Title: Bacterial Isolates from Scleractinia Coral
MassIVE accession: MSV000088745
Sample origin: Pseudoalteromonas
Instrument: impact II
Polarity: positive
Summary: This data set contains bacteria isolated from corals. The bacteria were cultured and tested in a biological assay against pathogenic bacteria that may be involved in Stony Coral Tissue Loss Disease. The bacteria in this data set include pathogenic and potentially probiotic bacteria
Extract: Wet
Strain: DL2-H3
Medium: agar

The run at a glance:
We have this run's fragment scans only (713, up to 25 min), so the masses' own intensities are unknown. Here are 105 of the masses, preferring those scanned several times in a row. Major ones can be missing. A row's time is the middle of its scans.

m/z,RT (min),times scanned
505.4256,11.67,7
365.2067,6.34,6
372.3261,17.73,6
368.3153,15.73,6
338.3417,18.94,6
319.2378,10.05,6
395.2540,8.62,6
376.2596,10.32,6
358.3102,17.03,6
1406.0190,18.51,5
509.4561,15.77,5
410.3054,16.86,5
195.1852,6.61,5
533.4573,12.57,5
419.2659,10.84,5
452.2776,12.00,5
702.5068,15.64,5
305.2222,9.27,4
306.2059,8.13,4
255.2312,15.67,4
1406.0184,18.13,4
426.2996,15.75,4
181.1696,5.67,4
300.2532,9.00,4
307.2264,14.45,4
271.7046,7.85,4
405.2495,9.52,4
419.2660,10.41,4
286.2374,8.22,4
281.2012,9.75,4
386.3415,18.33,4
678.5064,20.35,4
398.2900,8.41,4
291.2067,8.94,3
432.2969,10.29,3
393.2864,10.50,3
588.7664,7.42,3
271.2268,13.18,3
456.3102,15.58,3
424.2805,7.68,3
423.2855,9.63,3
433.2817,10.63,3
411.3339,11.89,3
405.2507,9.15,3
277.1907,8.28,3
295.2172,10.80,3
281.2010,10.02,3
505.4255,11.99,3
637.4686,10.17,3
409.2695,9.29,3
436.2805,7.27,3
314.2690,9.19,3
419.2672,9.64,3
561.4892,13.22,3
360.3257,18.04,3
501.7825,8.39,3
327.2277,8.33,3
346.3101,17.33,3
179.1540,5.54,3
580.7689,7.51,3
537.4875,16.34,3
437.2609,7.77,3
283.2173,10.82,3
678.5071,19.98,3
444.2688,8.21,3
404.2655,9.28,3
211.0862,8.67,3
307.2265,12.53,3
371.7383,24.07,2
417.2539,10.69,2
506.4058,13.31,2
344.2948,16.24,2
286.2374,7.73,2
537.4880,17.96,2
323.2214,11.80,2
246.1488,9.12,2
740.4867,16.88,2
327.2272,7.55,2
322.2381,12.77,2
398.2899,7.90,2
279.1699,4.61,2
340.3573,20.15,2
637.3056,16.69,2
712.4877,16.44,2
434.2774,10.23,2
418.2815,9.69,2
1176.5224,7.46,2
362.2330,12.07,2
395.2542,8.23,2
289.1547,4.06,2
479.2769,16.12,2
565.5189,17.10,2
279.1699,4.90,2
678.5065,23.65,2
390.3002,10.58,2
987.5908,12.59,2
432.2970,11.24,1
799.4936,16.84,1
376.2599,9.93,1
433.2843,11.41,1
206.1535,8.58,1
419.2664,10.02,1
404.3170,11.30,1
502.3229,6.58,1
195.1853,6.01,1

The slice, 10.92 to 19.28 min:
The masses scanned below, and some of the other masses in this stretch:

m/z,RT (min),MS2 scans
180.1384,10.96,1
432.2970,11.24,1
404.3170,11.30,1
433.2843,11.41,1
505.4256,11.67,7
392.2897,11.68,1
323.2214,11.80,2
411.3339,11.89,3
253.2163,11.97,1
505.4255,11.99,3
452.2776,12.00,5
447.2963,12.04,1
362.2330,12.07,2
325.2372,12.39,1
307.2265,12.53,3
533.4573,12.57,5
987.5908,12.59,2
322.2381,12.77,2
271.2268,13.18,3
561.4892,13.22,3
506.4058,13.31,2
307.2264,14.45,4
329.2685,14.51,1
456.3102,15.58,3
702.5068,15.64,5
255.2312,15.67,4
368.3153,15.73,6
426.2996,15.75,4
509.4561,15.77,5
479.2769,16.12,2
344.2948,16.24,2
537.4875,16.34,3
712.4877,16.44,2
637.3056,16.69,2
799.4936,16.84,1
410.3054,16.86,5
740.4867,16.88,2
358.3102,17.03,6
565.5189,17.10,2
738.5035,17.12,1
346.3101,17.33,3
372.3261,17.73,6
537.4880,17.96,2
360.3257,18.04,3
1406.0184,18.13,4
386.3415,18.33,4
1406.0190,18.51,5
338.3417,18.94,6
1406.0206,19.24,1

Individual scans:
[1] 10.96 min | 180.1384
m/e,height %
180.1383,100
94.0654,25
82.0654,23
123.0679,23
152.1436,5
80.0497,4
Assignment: Composition C11H18NO+; not identified further. Estimated probability 1.00.
Fragment ions: 180.1383 C11H18NO+ (precursor) | 152.1436 C10H18N+ (CO lost) | 123.0679 C7H9NO+• | 94.0654 C6H8N+ (C5H10O lost) | 82.0654 C5H8N+ (C6H10O lost) | 80.0497 C5H6N+

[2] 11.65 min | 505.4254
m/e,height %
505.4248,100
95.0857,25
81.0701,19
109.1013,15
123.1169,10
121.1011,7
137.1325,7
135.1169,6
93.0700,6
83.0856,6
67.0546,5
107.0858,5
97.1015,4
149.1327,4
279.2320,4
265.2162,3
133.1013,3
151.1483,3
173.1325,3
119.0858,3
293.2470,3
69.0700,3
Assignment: Composition C32H57O4+; not identified further. Estimated probability 0.99.
Fragment ions: 505.4248 C32H57O4+ (precursor) | 293.2470 C19H33O2+ | 279.2320 C18H31O2+ | 265.2162 C17H29O2+ | 173.1325 C13H17+ | 151.1483 C11H19+ | 149.1327 C11H17+ | 137.1325 C10H17+ | 135.1169 C10H15+ | 133.1013 C10H13+ | 123.1169 C9H15+ | 121.1011 C9H13+ | 119.0858 C9H11+ | 109.1013 C8H13+ | 107.0858 C8H11+ | 97.1015 C7H13+ | 95.0857 C7H11+ | 93.0700 C7H9+ | 83.0856 C6H11+ | 81.0701 C6H9+ | 69.0700 C5H9+ | 67.0546 C5H7+

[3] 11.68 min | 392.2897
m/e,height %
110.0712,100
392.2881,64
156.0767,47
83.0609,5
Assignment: Ion C22H38N3O3+, likely [M+H]+ of C22H37N3O3; structure open. Estimated probability 1.00.
Fragment ions: 392.2881 C22H38N3O3+ (precursor) | 156.0767 C6H10N3O2+ | 110.0712 C5H8N3+ | 83.0609 C4H7N2+

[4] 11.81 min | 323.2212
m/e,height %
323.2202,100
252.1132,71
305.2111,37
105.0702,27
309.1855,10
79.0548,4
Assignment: Mass differences fit H2O to 305.2111. Fragments with one fitting formula: 105.0702 C8H9+, 79.0548 C6H7+.

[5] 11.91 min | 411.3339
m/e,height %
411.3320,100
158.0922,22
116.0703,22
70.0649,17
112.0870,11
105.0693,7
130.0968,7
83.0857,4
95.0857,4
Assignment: Ion C22H43N4O3+, likely [M+H]+ of C22H42N4O3; structure open. Estimated probability 0.96.
Fragment ions: 411.3320 C22H43N4O3+ (precursor) | 158.0922 C6H12N3O2+ | 130.0968 C5H12N3O+ | 116.0703 C5H10NO2+ | 112.0870 C5H10N3+ | 105.0693 C8H9+ | 95.0857 C7H11+ | 83.0857 C6H11+ | 70.0649 C4H8N+

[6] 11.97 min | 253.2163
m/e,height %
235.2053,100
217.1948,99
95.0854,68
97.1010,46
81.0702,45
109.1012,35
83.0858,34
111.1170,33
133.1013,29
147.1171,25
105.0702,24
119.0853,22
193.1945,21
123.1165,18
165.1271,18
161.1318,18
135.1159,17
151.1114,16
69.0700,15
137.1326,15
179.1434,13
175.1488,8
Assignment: Composition C16H29O2+; not identified further. Estimated probability 1.00.
Fragment ions: 235.2053 C16H27O+ (H2O lost) | 217.1948 C16H25+ (2 H2O lost) | 193.1945 C14H25+ (C2H4O2 lost) | 179.1434 C12H19O+ (C4H10O lost) | 175.1488 C13H19+ | 165.1271 C11H17O+ (C5H12O lost) | 151.1114 C10H15O+ | 137.1326 C10H17+ | 135.1159 C10H15+ | 133.1013 C10H13+ | 123.1165 C9H15+ | 119.0853 C9H11+ | 111.1170 C8H15+ | 109.1012 C8H13+ | 105.0702 C8H9+ | 97.1010 C7H13+ | 95.0854 C7H11+ | 83.0858 C6H11+ | 81.0702 C6H9+ | 69.0700 C5H9+

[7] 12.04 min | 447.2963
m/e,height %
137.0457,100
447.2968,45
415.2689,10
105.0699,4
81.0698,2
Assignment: Mass differences fit CH4O to 415.2689. Fragments with one fitting formula: 137.0457 C5H5N4O+. Formula candidates: C24H39N4O4+ 0.35.

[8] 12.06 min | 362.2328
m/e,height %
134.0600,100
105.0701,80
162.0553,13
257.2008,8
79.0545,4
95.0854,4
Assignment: Composition C21H32NO4+; not identified further. Estimated probability 0.99.
Fragment ions: 162.0553 C9H8NO2+ | 134.0600 C8H8NO+ | 105.0701 C8H9+ | 95.0854 C7H11+ | 79.0545 C6H7+

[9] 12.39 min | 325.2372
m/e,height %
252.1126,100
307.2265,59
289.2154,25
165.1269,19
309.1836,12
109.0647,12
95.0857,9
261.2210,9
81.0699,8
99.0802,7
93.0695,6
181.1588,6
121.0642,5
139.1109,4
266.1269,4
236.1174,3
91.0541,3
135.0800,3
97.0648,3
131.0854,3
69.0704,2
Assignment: Ion C19H33O4+, likely [M+H]+ of C19H32O4; structure open. Estimated probability 0.71.
Fragment ions: 307.2265 C19H31O3+ (H2O lost) | 289.2154 C19H29O2+ (2 H2O lost) | 261.2210 C18H29O+ (CH2O2 + H2O lost) | 181.1588 C12H21O+ | 165.1269 C11H17O+ | 139.1109 C9H15O+ | 121.0642 C8H9O+ | 109.0647 C7H9O+ | 99.0802 C6H11O+ | 95.0857 C7H11+ | 93.0695 C7H9+ | 81.0699 C6H9+

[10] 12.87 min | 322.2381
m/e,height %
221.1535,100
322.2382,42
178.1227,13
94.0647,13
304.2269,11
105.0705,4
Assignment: Composition C19H32NO3+; not identified further. Estimated probability 0.95.
Fragment ions: 322.2382 C19H32NO3+ (precursor) | 304.2269 C19H30NO2+ (H2O lost) | 221.1535 C14H21O2+ | 178.1227 C11H16NO+ | 105.0705 C8H9+ | 94.0647 C6H8N+

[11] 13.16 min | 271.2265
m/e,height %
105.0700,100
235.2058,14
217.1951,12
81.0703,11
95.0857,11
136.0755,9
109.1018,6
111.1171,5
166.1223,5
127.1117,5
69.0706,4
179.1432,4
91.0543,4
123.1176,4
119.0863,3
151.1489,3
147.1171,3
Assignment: Composition C16H31O3+; not identified further. Estimated probability 0.99.
Fragment ions: 235.2058 C16H27O+ (2 H2O lost) | 217.1951 C16H25+ (3 H2O lost) | 127.1117 C8H15O+ | 111.1171 C8H15+ | 109.1018 C8H13+ | 105.0700 C8H9+ | 95.0857 C7H11+ | 91.0543 C7H7+ | 81.0703 C6H9+ | 69.0706 C5H9+

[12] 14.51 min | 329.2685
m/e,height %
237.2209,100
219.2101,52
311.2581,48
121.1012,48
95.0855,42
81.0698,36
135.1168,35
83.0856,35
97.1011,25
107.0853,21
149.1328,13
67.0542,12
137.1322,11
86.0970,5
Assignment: Ion C19H37O4+, likely [M+H]+ of C19H36O4; structure open. Estimated probability 0.95.
Fragment ions: 311.2581 C19H35O3+ (H2O lost) | 237.2209 C16H29O+ (C3H8O3 lost) | 219.2101 C16H27+ | 149.1328 C11H17+ | 137.1322 C10H17+ | 135.1168 C10H15+ | 121.1012 C9H13+ | 107.0853 C8H11+ | 97.1011 C7H13+ | 95.0855 C7H11+ | 83.0856 C6H11+ | 81.0698 C6H9+ | 67.0542 C5H7+

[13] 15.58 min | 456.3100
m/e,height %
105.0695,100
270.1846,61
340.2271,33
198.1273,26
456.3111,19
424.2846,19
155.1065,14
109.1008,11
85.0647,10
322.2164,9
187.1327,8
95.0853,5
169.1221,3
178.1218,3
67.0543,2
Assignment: Ion C28H42NO4+, likely [M+H]+ of C28H41NO4; structure open. Estimated probability 0.81.
Fragment ions: 456.3111 C28H42NO4+ (precursor) | 424.2846 C27H38NO3+ (CH4O lost) | 340.2271 C22H30NO2+ | 322.2164 C22H28NO+ | 270.1846 C18H24NO+ | 198.1273 C14H16N+ | 187.1327 C10H19O3+ | 155.1065 C9H15O2+ | 109.1008 C8H13+ | 105.0695 C8H9+ | 95.0853 C7H11+ | 85.0647 C5H9O+

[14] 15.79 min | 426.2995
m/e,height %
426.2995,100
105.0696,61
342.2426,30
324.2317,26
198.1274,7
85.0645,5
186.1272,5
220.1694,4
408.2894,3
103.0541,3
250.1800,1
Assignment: Composition C27H40NO3+; not identified further. Estimated probability 0.99.
Fragment ions: 426.2995 C27H40NO3+ (precursor) | 408.2894 C27H38NO2+ (H2O lost) | 342.2426 C22H32NO2+ (C5H8O lost) | 324.2317 C22H30NO+ | 220.1694 C14H22NO+ | 198.1274 C14H16N+ | 186.1272 C13H16N+ | 105.0696 C8H9+ | 103.0541 C8H7+ | 85.0645 C5H9O+

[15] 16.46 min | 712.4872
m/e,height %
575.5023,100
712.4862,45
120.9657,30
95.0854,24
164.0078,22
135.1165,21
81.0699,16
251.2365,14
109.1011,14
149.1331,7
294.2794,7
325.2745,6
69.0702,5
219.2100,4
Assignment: Ion C37H72NNaO8P+, likely [M+Na]+ of C37H72NO8P; structure open. This scan alone may not settle the call. Estimated probability 0.90.
Fragment ions: 712.4862 C37H72NNaO8P+ (precursor) | 575.5023 C35H68NaO4+ | 325.2745 C20H37O3+ | 294.2794 C19H36NO+ | 251.2365 C17H31O+ | 164.0078 C2H8NNaO4P+ | 149.1331 C11H17+ | 135.1165 C10H15+ | 109.1011 C8H13+ | 95.0854 C7H11+ | 81.0699 C6H9+ | 69.0702 C5H9+

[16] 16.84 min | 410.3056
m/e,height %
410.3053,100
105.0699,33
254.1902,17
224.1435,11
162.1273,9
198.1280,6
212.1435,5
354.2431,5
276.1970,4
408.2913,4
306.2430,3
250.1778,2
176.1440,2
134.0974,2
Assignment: Composition C27H40NO2+; not identified further. Estimated probability 0.99.
Fragment ions: 410.3053 C27H40NO2+ (precursor) | 354.2431 C23H32NO2+ (C4H8 lost) | 306.2430 C19H32NO2+ | 254.1902 C18H24N+ | 224.1435 C16H18N+ | 212.1435 C15H18N+ | 198.1280 C14H16N+ | 176.1440 C12H18N+ | 162.1273 C11H16N+ | 105.0699 C8H9+

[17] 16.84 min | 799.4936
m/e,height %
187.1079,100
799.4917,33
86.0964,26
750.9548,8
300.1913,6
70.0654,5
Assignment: Fragments with one fitting formula: 86.0964 C5H12N+, 70.0654 C4H8N+. Commonly read as 86.0964 (leucine or isoleucine immonium), though other structures fit.

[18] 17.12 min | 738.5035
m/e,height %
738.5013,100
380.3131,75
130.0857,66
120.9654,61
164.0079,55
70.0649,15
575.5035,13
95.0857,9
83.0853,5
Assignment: [M+Na]+ of PE 34:2, C39H74NO8P. Estimated probability 0.95.
Fragment ions: 738.5013 C39H74NNaO8P+ (precursor) | 575.5035 C37H67O4+ | 380.3131 C21H43NNaO3+ | 164.0079 C2H8NNaO4P+ | 130.0857 C6H12NO2+ | 95.0857 C7H11+ | 83.0853 C6H11+ | 70.0649 C4H8N+

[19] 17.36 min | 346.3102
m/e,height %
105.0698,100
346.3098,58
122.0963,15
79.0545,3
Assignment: Ion C23H40NO+, likely [M+H]+ of C23H39NO; structure open. Estimated probability 1.00. Likely class: Fatty Acyls.
Fragment ions: 346.3098 C23H40NO+ (precursor) | 122.0963 C8H12N+ | 105.0698 C8H9+

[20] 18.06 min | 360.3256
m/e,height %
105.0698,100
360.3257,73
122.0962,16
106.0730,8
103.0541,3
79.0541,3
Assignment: C24H41NO, seen as [M+H]+. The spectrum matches C16 0 N-Acyl 2-phenylethylamine, CCCCCCCCCCCCCCCC(=O)NCCc1ccccc1 (MSI level 2). Chain isomers are possible.
Fragment ions: 360.3257 C24H42NO+ (precursor) | 122.0962 C8H12N+ | 105.0698 C8H9+ | 103.0541 C8H7+

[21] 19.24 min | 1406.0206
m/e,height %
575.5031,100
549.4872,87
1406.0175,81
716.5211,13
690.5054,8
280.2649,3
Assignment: Best ion formula, uncertain: C74H148N2NaO16P2+. Another ion of the same compound would help confirm this. Some main peaks are unassigned, so the spectrum may be mixed.

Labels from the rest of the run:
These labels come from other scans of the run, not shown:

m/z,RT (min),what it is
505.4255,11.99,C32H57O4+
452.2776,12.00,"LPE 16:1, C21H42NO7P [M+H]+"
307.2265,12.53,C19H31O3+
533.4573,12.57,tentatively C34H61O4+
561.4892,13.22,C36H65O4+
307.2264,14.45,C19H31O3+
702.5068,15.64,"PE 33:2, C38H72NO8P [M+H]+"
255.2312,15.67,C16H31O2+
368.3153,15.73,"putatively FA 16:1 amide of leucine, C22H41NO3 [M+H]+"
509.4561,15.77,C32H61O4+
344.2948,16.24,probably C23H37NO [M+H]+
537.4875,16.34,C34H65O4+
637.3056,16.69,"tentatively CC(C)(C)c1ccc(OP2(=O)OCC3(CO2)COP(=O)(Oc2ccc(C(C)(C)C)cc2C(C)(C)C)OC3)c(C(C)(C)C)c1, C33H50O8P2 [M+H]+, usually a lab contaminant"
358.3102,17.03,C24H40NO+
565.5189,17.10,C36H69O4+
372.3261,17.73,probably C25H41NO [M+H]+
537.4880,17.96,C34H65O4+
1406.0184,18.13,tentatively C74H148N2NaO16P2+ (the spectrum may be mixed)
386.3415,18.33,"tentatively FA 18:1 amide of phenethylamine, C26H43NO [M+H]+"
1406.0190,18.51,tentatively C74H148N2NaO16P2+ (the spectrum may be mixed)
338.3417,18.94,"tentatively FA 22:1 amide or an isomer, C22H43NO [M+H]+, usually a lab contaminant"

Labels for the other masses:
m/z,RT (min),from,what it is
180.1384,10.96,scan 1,C11H18NO+
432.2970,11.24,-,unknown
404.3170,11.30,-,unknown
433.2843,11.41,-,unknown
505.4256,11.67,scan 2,C32H57O4+
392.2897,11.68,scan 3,probably C22H37N3O3 [M+H]+
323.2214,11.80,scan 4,unknown
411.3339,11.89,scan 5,probably C22H42N4O3 [M+H]+
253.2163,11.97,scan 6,C16H29O2+
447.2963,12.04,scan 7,unknown
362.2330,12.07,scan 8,C21H32NO4+
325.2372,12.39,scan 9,probably C19H32O4 [M+H]+
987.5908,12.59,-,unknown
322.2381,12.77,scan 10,C19H32NO3+
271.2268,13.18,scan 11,C16H31O3+
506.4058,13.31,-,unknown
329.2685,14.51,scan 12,probably C19H36O4 [M+H]+
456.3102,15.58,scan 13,probably C28H41NO4 [M+H]+
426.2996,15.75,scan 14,C27H40NO3+
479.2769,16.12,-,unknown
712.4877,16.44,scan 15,probably C37H72NO8P [M+Na]+
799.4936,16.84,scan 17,unknown
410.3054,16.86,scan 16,C27H40NO2+
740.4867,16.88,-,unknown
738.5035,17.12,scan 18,"PE 34:2, C39H74NO8P [M+Na]+"
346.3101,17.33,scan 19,probably C23H39NO [M+H]+
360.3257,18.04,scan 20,"putatively C16 0 N-Acyl 2-phenylethylamine or an isomer, C24H41NO [M+H]+"
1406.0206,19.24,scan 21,tentatively C74H148N2NaO16P2+ (the spectrum may be mixed)